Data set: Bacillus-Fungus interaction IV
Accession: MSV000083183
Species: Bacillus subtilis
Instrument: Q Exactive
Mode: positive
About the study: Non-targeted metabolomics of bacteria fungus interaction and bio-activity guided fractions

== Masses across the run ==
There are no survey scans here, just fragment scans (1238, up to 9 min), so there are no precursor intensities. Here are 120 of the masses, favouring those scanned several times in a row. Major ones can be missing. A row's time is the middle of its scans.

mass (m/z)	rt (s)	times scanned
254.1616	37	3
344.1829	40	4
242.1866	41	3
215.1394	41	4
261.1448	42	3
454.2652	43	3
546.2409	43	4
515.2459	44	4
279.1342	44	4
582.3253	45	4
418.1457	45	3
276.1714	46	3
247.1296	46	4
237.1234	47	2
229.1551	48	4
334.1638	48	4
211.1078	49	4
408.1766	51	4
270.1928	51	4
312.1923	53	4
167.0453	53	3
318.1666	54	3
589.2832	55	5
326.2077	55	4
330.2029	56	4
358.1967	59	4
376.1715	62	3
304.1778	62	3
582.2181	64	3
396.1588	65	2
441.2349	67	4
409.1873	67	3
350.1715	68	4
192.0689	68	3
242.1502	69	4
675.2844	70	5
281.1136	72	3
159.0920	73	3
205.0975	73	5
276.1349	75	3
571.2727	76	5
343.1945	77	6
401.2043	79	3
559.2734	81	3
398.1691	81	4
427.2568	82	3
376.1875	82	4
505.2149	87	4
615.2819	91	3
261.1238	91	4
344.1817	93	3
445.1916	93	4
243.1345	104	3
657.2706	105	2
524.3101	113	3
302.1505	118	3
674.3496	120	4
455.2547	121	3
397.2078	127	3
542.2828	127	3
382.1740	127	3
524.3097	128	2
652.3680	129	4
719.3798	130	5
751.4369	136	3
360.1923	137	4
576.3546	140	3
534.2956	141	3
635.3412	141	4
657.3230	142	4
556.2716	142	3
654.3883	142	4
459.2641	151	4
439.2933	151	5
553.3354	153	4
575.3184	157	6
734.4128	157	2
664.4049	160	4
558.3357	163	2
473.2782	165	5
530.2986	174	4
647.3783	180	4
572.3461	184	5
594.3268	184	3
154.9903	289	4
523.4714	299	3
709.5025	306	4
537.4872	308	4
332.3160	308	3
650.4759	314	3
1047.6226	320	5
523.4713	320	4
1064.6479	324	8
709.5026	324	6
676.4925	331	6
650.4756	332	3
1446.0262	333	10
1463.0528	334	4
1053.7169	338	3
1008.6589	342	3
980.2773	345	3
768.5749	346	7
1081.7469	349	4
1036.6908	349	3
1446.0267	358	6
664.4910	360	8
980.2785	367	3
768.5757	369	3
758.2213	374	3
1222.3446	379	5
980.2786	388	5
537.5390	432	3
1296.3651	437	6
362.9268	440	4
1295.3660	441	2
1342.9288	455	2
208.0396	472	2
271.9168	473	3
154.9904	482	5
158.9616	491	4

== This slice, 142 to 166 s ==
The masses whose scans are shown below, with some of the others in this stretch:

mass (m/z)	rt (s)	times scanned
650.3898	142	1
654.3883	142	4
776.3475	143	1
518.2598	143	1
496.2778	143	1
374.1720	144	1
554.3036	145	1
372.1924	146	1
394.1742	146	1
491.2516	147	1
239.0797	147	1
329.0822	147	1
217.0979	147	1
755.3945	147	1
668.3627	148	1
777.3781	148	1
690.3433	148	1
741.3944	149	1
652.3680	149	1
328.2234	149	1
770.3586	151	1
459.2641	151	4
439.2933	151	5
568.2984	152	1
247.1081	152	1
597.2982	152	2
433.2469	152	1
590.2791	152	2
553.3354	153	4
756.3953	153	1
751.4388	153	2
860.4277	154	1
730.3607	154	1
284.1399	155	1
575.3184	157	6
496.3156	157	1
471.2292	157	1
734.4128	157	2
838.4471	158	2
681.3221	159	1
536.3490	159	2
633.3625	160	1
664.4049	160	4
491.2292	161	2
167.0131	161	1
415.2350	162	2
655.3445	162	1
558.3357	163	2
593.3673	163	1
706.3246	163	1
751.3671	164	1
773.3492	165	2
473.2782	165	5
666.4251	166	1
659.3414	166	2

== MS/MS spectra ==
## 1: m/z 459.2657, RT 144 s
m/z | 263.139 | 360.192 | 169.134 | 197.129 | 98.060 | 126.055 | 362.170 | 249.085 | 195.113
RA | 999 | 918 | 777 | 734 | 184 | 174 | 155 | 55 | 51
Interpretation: By mass alone: 169.134 C9H17N2O+, 126.055 C6H8NO2+, 98.060 C5H8NO+.

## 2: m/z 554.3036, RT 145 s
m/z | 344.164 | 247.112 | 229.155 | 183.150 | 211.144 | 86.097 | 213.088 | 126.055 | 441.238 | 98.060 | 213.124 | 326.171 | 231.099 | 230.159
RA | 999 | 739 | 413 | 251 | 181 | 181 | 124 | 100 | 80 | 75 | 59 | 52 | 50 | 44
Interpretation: By mass alone: 126.055 C6H8NO2+, 98.060 C5H8NO+, 86.097 C5H12N+. Commonly read as 86.097 (leucine or isoleucine immonium), though other structures fit.

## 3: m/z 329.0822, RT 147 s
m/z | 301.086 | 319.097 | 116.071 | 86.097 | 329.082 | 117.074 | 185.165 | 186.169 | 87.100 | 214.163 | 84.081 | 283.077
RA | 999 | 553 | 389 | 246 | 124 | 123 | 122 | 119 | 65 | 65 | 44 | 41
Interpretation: Mass differences fit CO to 301.086. By mass alone: 116.071 C5H10NO2+, 86.097 C5H12N+. Commonly read as 86.097 (leucine or isoleucine immonium), though other structures fit.

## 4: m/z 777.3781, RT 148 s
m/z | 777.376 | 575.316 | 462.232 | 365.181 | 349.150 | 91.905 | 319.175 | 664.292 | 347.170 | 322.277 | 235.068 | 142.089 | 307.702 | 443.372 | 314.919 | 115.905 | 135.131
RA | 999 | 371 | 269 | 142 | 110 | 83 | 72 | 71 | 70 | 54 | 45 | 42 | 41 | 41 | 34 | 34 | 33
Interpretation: Best ion formula, uncertain: C33H54N8NaO12+.

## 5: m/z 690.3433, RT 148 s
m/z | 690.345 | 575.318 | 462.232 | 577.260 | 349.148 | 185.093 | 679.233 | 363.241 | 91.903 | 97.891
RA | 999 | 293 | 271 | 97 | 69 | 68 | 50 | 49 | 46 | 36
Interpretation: C30H49N7NaO10+; most likely C30H49N7O10 as [M+Na]+. No structure assigned. This scan alone may not settle the call.

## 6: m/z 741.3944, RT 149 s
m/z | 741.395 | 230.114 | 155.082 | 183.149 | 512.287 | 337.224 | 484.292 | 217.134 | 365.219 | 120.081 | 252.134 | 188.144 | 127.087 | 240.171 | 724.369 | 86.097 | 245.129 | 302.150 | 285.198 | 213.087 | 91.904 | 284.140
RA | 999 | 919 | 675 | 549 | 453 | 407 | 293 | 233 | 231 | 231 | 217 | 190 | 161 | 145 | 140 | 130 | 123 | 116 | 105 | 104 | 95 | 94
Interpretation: C36H53N8O9+; most likely C36H52N8O9 as [M+H]+. No structure assigned.
Peak formulas, by exact mass: 86.097 C5H12N+; 120.081 C8H10N+; 127.087 C6H11N2O+; 155.082 C7H11N2O2+; 183.149 C10H19N2O+; 188.144 C13H18N+; 213.087 C9H13N2O4+; 217.134 C13H17N2O+; 240.171 C12H22N3O2+; 245.129 C14H17N2O2+; 252.134 C12H18N3O3+; 284.140 C16H18N3O2+; 285.198 C18H25N2O+; 302.150 C16H20N3O3+; 337.224 C17H29N4O3+; 724.369 C36H50N7O9+ (loss of NH3); 741.395 C36H53N8O9+ (precursor)
Structure candidates for C36H52N8O9 [M+H]+, most likely first: CCC(C)C(NC(=O)C1CCCN1C(=O)CNC(=O)C1CCCN1C(=O)C(N)Cc1ccccc1)C(=O)N1CCCC1C(=O)NC(CC(N)=O)C(=O)O 47%; something else 53%

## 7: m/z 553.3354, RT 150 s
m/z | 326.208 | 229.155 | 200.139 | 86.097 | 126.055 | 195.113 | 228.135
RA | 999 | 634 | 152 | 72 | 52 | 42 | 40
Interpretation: [M+H]+ of C26H44N6O7; a weak lead is CCC(C)C(NC(=O)C(N)CC(N)=O)C(=O)N1CCCC1C(=O)N1CCCC1C(=O)NC(CC(C)C)C(=O)O or something close to it. Likely class: Polypeptides.
Peak formulas, by exact mass: 86.097 C5H12N+; 126.055 C6H8NO2+; 195.113 C10H15N2O2+; 200.139 C9H18N3O2+; 228.135 C10H18N3O3+; 229.155 C11H21N2O3+; 326.208 C16H28N3O4+

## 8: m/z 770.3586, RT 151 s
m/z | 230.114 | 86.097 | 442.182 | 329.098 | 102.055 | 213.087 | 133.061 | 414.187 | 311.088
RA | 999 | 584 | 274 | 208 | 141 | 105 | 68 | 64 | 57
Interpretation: C33H52N7O14+; most likely C33H51N7O14 as [M+H]+. No structure assigned. Likely class: Carboxylic acids and derivatives.
Peak formulas, by exact mass: 86.097 C5H12N+; 102.055 C4H8NO2+; 133.061 C4H9N2O3+; 213.087 C9H13N2O4+; 230.114 C9H16N3O4+

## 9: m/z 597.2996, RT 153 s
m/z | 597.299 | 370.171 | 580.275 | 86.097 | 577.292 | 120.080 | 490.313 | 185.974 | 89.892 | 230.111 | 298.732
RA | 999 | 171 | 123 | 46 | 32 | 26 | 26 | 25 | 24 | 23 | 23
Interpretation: Appears at about the same time as scan 7, and together they fit one molecule, C26H44N6O7, as [M+H]+ there and [M+2Na-H]+ here. Going by this scan only: Mass differences fit NH3 to 580.275, HF to 577.292. By mass alone: 120.080 C8H10N+, 86.097 C5H12N+. Commonly read as 120.080 (phenylalanine immonium), 86.097 (leucine or isoleucine immonium), though other structures fit. Candidate ion formulas, none certain: C33H43ClFN4O3+ 0.43.

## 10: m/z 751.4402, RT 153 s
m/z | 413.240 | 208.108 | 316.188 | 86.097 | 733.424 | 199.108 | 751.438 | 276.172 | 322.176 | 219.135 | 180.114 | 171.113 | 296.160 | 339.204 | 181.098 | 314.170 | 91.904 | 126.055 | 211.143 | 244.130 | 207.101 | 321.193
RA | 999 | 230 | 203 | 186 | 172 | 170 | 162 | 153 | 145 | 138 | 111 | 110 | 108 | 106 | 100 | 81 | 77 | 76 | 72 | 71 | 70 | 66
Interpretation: Best ion formula, uncertain: C40H59N6O8+. This ion alone may not settle the call.
Peak formulas, by exact mass: 86.097 C5H12N+; 126.055 C6H8NO2+; 171.113 C8H15N2O2+; 180.114 C9H14N3O+; 181.098 C9H13N2O2+; 199.108 C9H15N2O3+; 207.101 C12H15O3+; 208.108 C10H14N3O2+; 244.130 C10H18N3O4+; 276.172 C15H22N3O2+; 296.160 C14H22N3O4+; 321.193 C16H25N4O3+; 322.176 C16H24N3O4+; 339.204 C16H27N4O4+; 413.240 C19H33N4O6+; 751.438 C40H59N6O8+ (precursor)

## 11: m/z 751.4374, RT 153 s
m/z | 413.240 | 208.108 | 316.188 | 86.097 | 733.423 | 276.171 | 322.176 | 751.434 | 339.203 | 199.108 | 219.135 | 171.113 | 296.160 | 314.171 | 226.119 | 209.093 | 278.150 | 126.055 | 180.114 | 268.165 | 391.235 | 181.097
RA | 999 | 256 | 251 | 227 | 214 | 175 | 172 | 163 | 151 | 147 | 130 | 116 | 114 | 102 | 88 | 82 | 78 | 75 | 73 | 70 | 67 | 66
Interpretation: By mass alone: 171.113 C8H15N2O2+, 126.055 C6H8NO2+, 86.097 C5H12N+. Commonly read as 86.097 (leucine or isoleucine immonium), though other structures fit.

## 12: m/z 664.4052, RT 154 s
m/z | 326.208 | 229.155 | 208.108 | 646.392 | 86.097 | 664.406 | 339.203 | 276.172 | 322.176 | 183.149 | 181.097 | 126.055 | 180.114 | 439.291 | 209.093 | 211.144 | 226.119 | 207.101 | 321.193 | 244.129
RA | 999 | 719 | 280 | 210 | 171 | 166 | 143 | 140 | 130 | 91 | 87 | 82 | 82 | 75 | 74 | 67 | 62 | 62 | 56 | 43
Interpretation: C32H54N7O8+; most likely C32H53N7O8 as [M+H]+. No structure assigned.
Peak formulas, by exact mass: 86.097 C5H12N+; 126.055 C6H8NO2+; 180.114 C9H14N3O+; 181.097 C9H13N2O2+; 183.149 C10H19N2O+; 208.108 C10H14N3O2+; 209.093 C10H13N2O3+; 211.144 C11H19N2O2+; 226.119 C10H16N3O3+; 229.155 C11H21N2O3+; 244.129 C10H18N3O4+; 321.193 C16H25N4O3+; 439.291 C22H39N4O5+; 646.392 C32H52N7O7+ (loss of H2O); 664.406 C32H54N7O8+ (precursor)

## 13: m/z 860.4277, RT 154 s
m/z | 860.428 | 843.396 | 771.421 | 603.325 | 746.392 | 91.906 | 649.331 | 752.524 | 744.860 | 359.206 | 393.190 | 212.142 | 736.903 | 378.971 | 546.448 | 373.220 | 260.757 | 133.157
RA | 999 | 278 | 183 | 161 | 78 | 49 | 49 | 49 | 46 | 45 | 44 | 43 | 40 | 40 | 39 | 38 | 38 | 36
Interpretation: C41H59N9NaO10+; most likely C41H59N9O10 as [M+Na]+. No structure assigned. Likely class: Peptidomimetics.
Structure candidates for C41H59N9O10 [M+Na]+, most likely first: CCC(C)C(NC(=O)C1CCCN1C(=O)CNC(=O)C1CCCN1C(=O)C(Cc1ccccc1)NC(=O)C1CCCN1)C(=O)N1CCCC1C(=O)NC(CC(N)=O)C(=O)O 22%; CC(C)CC(NC(=O)C1CCCN1C(=O)CNC(=O)C1CCCN1C(=O)C(Cc1ccccc1)NC(=O)C1CCCN1)C(=O)N1CCCC1C(=O)NC(CC(N)=O)C(=O)O (in silico) 9%; something else 69%

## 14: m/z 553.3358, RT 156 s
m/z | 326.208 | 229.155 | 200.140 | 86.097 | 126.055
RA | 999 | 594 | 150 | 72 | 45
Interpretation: [M+H]+ of C26H44N6O7; a weak lead is CCC(C)C(NC(=O)C(N)CC(N)=O)C(=O)N1CCCC1C(=O)N1CCCC1C(=O)NC(CC(C)C)C(=O)O or something close to it. Likely class: Polypeptides.
Peak formulas, by exact mass: 86.097 C5H12N+; 126.055 C6H8NO2+; 200.140 C9H18N3O2+; 229.155 C11H21N2O3+; 326.208 C16H28N3O4+

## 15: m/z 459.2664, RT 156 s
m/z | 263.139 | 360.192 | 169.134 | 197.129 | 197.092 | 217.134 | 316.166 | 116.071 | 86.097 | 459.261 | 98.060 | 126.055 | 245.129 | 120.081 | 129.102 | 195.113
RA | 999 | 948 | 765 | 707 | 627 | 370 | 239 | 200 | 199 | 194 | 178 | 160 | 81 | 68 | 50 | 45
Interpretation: By mass alone: 126.055 C6H8NO2+, 120.081 C8H10N+, 116.071 C5H10NO2+, 98.060 C5H8NO+, 86.097 C5H12N+. Commonly read as 86.097 (leucine or isoleucine immonium), though other structures fit.

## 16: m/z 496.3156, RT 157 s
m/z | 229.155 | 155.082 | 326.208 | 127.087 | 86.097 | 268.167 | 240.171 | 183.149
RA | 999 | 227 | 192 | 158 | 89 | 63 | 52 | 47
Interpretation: C24H42N5O6+; most likely C24H41N5O6 as [M+H]+. No structure assigned.
Peak formulas, by exact mass: 86.097 C5H12N+; 127.087 C6H11N2O+; 155.082 C7H11N2O2+; 183.149 C10H19N2O+; 229.155 C11H21N2O3+; 240.171 C12H22N3O2+; 268.167 C13H22N3O3+; 326.208 C16H28N3O4+ (loss of C8H14N2O2)

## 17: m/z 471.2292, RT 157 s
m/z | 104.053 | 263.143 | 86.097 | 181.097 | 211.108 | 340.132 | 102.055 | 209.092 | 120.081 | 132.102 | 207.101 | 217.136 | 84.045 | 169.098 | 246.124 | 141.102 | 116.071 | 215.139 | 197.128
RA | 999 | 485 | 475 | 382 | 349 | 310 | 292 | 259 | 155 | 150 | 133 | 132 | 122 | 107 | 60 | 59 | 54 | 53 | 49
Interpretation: By mass alone: 169.098 C8H13N2O2+, 132.102 C6H14NO2+, 120.081 C8H10N+, 116.071 C5H10NO2+, 102.055 C4H8NO2+, 86.097 C5H12N+, 84.045 C4H6NO+. Commonly read as 120.081 (phenylalanine immonium), 86.097 (leucine or isoleucine immonium), though other structures fit. Candidate ion formulas, none certain: C21H35N4O6S+ 0.09.

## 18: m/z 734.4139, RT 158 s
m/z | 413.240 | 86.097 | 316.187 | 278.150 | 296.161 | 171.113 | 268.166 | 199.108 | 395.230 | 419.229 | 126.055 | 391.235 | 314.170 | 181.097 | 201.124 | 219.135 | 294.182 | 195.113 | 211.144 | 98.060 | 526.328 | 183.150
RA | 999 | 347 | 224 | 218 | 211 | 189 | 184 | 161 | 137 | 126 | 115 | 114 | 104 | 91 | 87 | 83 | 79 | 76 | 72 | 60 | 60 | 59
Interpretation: Best ion formula, uncertain: C35H56N7O10+.
Peak formulas, by exact mass: 86.097 C5H12N+; 98.060 C5H8NO+; 126.055 C6H8NO2+; 171.113 C8H15N2O2+; 181.097 C9H13N2O2+; 183.150 C10H19N2O+; 195.113 C10H15N2O2+; 199.108 C9H15N2O3+; 201.124 C9H17N2O3+; 211.144 C11H19N2O2+; 268.166 C13H22N3O3+; 278.150 C14H20N3O3+; 294.182 C15H24N3O3+; 526.328 C30H44N3O5+

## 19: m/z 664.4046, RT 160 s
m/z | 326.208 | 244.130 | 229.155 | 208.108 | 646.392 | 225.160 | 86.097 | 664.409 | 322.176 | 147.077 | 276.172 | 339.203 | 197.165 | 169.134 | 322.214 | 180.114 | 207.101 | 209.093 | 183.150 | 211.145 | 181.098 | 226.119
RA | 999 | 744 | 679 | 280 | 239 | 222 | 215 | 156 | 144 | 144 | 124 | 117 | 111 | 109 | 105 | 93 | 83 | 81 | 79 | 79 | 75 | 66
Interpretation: C32H54N7O8+; most likely C32H53N7O8 as [M+H]+. No structure assigned.
Peak formulas, by exact mass: 86.097 C5H12N+; 147.077 C5H11N2O3+; 169.134 C9H17N2O+; 180.114 C9H14N3O+; 181.098 C9H13N2O2+; 183.150 C10H19N2O+; 197.165 C11H21N2O+; 208.108 C10H14N3O2+; 209.093 C10H13N2O3+; 211.145 C11H19N2O2+; 225.160 C12H21N2O2+; 226.119 C10H16N3O3+; 229.155 C11H21N2O3+; 276.172 C15H22N3O2+; 322.214 C17H28N3O3+; 646.392 C32H52N7O7+ (loss of H2O); 664.409 C32H54N7O8+ (precursor)

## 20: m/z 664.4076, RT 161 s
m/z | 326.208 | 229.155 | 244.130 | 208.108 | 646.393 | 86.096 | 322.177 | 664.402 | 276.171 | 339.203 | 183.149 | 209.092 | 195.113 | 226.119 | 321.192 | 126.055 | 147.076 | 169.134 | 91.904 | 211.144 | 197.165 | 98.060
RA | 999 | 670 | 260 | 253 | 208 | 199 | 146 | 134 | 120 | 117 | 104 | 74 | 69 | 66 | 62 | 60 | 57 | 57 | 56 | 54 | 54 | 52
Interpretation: C32H54N7O8+; most likely C32H53N7O8 as [M+H]+. No structure assigned.
Peak formulas, by exact mass: 86.096 C5H12N+; 98.060 C5H8NO+; 126.055 C6H8NO2+; 147.076 C5H11N2O3+; 169.134 C9H17N2O+; 183.149 C10H19N2O+; 195.113 C10H15N2O2+; 197.165 C11H21N2O+; 208.108 C10H14N3O2+; 209.092 C10H13N2O3+; 211.144 C11H19N2O2+; 226.119 C10H16N3O3+; 229.155 C11H21N2O3+; 276.171 C15H22N3O2+; 339.203 C16H27N4O4+; 646.393 C32H52N7O7+ (loss of H2O); 664.402 C32H54N7O8+ (precursor)

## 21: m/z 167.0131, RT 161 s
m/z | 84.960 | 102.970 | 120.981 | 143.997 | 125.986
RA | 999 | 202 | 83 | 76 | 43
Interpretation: Likely inorganic or metal-containing ion.

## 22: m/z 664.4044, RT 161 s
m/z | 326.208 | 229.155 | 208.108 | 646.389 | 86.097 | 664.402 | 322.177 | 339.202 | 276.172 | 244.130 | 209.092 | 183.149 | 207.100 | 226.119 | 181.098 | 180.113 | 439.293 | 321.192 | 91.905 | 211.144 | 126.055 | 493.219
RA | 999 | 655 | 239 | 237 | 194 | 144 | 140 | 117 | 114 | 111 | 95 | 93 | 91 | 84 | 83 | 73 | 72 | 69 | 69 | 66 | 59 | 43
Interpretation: C32H54N7O8+; most likely C32H53N7O8 as [M+H]+. No structure assigned. This scan alone may not settle the call.
Peak formulas, by exact mass: 86.097 C5H12N+; 126.055 C6H8NO2+; 180.113 C9H14N3O+; 181.098 C9H13N2O2+; 183.149 C10H19N2O+; 207.100 C8H11N6O+; 208.108 C10H14N3O2+; 209.092 C10H13N2O3+; 211.144 C11H19N2O2+; 226.119 C10H16N3O3+; 229.155 C11H21N2O3+; 276.172 C15H22N3O2+; 439.293 C22H39N4O5+; 664.402 C32H54N7O8+ (precursor)

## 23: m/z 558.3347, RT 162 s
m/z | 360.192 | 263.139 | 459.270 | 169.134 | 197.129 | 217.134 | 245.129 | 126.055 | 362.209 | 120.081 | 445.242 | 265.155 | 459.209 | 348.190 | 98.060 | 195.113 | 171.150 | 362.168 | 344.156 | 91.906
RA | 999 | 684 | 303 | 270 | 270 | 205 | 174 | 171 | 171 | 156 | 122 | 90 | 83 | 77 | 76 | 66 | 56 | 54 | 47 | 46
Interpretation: By mass alone: 171.150 C9H19N2O+, 126.055 C6H8NO2+, 120.081 C8H10N+, 98.060 C5H8NO+. Commonly read as 120.081 (phenylalanine immonium), though other structures fit.

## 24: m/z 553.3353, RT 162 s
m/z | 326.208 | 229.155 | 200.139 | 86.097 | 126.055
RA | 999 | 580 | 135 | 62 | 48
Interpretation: [M+H]+ of C26H44N6O7; a weak lead is CCC(C)C(NC(=O)C(N)CC(N)=O)C(=O)N1CCCC1C(=O)N1CCCC1C(=O)NC(CC(C)C)C(=O)O or something close to it. Likely class: Polypeptides.
Peak formulas, by exact mass: 86.097 C5H12N+; 126.055 C6H8NO2+; 200.139 C9H18N3O2+; 229.155 C11H21N2O3+; 326.208 C16H28N3O4+

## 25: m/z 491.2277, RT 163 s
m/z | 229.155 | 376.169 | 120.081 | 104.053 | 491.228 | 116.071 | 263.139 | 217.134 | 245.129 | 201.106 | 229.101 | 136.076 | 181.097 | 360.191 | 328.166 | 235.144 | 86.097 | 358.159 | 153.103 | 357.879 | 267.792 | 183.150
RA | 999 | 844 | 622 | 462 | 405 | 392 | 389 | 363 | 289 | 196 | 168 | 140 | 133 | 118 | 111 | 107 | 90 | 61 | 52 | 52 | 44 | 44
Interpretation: By mass alone: 153.103 C8H13N2O+, 136.076 C8H10NO+, 120.081 C8H10N+, 116.071 C5H10NO2+, 86.097 C5H12N+. Commonly read as 120.081 (phenylalanine immonium), though other structures fit.

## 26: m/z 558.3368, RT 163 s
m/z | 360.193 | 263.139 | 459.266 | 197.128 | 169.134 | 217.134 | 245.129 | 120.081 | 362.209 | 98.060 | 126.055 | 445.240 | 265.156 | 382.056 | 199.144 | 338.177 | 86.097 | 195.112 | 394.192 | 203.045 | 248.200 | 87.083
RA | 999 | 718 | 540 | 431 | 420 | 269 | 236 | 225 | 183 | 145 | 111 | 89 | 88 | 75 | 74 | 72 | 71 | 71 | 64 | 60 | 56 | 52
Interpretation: By mass alone: 169.134 C9H17N2O+, 126.055 C6H8NO2+, 120.081 C8H10N+, 86.097 C5H12N+. Commonly read as 120.081 (phenylalanine immonium), though other structures fit. Candidate ion formulas, none certain: C31H48N3O4S+ 0.14.

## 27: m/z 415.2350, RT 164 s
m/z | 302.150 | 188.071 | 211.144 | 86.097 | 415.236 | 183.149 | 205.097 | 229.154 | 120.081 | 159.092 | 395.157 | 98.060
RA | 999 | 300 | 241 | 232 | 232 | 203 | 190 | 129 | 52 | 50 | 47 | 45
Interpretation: [M+H]+ of C22H30N4O4; a weak lead is CC(C)CC(N)C(=O)N1CCCC1C(=O)NC(Cc1c[nH]c2ccccc12)C(=O)O or something close to it. Likely class: Carboxylic acids and derivatives.
Peak formulas, by exact mass: 86.097 C5H12N+; 98.060 C5H8NO+; 120.081 C8H10N+; 159.092 C10H11N2+; 183.149 C10H19N2O+; 188.071 C11H10NO2+; 205.097 C11H13N2O2+; 211.144 C11H19N2O2+; 229.154 C11H21N2O3+ (loss of C11H10N2O); 302.150 C16H20N3O3+ (loss of C6H11NO); 415.236 C22H31N4O4+ (precursor)
Structure candidates for C22H30N4O4 [M+H]+, most likely first: CC(C)CC(N)C(=O)N1CCCC1C(=O)NC(Cc1c[nH]c2ccccc12)C(=O)O 25%; CCC(C)C(N)C(=O)N1CCCC1C(=O)NC(Cc1c[nH]c2ccccc12)C(=O)O 18%; something else 57%

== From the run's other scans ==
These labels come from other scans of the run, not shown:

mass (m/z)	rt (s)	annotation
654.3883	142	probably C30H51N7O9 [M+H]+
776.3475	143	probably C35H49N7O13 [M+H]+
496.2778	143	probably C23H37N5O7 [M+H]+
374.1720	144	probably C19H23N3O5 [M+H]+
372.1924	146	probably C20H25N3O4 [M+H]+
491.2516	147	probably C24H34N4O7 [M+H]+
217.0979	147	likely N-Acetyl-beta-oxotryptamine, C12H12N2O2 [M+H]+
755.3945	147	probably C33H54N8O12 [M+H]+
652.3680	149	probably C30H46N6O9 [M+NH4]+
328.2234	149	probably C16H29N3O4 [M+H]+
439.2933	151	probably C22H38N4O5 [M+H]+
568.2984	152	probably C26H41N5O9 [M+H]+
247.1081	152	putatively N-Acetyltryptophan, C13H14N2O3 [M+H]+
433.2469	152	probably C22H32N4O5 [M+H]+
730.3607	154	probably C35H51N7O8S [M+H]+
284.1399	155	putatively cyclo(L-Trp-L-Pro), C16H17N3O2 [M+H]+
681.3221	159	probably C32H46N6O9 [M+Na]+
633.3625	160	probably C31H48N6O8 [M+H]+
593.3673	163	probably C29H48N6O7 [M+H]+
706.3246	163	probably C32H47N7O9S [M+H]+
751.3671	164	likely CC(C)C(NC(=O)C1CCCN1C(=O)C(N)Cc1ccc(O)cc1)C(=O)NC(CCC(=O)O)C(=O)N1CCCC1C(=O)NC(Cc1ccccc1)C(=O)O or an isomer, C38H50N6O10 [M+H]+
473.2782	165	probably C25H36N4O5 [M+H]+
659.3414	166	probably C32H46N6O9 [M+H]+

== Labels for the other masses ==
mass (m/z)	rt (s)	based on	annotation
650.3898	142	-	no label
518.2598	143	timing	probably [M+Na]+ of the molecule that gives 496.2778 (C23H37N5O7)
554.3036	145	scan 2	no label
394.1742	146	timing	probably [M+Na]+ of the molecule that gives 372.1924 (C20H25N3O4)
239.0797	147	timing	probably [M+Na]+ of the molecule that gives 217.0979 (likely N-Acetyl-beta-oxotryptamine)
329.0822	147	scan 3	no label
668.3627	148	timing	probably [M+H]+ of the molecule that gives 690.3433 (C30H49N7O10)
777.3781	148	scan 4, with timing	probably [M+Na]+ of the molecule that gives 755.3945 (C33H54N8O12)
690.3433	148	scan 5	probably C30H49N7O10 [M+Na]+
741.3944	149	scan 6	probably C36H52N8O9 [M+H]+
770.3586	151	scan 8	probably C33H51N7O14 [M+H]+
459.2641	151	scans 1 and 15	no label
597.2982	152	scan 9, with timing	probably [M+2Na-H]+ of the molecule that gives 553.3354 (C26H44N6O7)
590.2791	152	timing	probably [M+Na]+ of the molecule that gives 568.2984 (C26H41N5O9)
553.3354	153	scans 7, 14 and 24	tentatively CCC(C)C(NC(=O)C(N)CC(N)=O)C(=O)N1CCCC1C(=O)N1CCCC1C(=O)NC(CC(C)C)C(=O)O or an isomer, C26H44N6O7 [M+H]+
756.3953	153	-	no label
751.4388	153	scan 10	tentatively C40H59N6O8+
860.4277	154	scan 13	probably C41H59N9O10 [M+Na]+
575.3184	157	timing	probably [M+Na]+ of the molecule that gives 553.3354 (C26H44N6O7)
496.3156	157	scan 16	probably C24H41N5O6 [M+H]+
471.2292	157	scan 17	no label
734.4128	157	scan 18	tentatively C35H56N7O10+
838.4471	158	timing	probably [M+H]+ of the molecule that gives 860.4277 (C41H59N9O10)
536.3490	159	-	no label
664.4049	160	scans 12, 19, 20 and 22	probably C32H53N7O8 [M+H]+
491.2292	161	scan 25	no label
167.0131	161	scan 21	probably an inorganic or metal-containing ion
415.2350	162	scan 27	tentatively CC(C)CC(N)C(=O)N1CCCC1C(=O)NC(Cc1c[nH]c2ccccc12)C(=O)O or an isomer, C22H30N4O4 [M+H]+
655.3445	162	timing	probably [M+Na]+ of the molecule that gives 633.3625 (C31H48N6O8)
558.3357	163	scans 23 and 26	no label
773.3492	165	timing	probably [M+Na]+ of the molecule that gives 751.3671 (C38H50N6O10)
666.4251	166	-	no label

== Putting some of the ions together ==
- At 143 s, 2 masses probably come from one molecule, C23H37N5O7: 496.2778 [M+H]+ and 518.2598 [M+Na]+.
- At 146 s, 2 masses probably come from one molecule, C20H25N3O4: 372.1924 [M+H]+ and 394.1742 [M+Na]+.
- At 147 s, 2 masses probably come from one molecule, likely N-Acetyl-beta-oxotryptamine (C12H12N2O2): 217.0979 [M+H]+ and 239.0797 [M+Na]+.
- At 147 s, 2 masses probably come from one molecule, C33H54N8O12: 755.3945 [M+H]+ and 777.3781 [M+Na]+.
- At 148 s, 2 masses probably come from one molecule, C30H49N7O10: 690.3433 [M+Na]+ and 668.3627 [M+H]+.
- At 152 s, 2 masses probably come from one molecule, C26H41N5O9: 568.2984 [M+H]+ and 590.2791 [M+Na]+.
- At 153 s, 3 masses probably come from one molecule, tentatively CCC(C)C(NC(=O)C(N)CC(N)=O)C(=O)N1CCCC1C(=O)N1CCCC1C(=O)NC(CC(C)C)C(=O)O or an isomer (C26H44N6O7): 553.3354 [M+H]+, 575.3184 [M+Na]+ and 597.2982 [M+2Na-H]+.
- At 154 s, 2 masses probably come from one molecule, C41H59N9O10: 860.4277 [M+Na]+ and 838.4471 [M+H]+.
- At 160 s, 2 masses probably come from one molecule, C31H48N6O8: 633.3625 [M+H]+ and 655.3445 [M+Na]+.
- At 164 s, 2 masses probably come from one molecule, likely CC(C)C(NC(=O)C1CCCN1C(=O)C(N)Cc1ccc(O)cc1)C(=O)NC(CCC(=O)O)C(=O)N1CCCC1C(=O)NC(Cc1ccccc1)C(=O)O or an isomer (C38H50N6O10): 751.3671 [M+H]+ and 773.3492 [M+Na]+.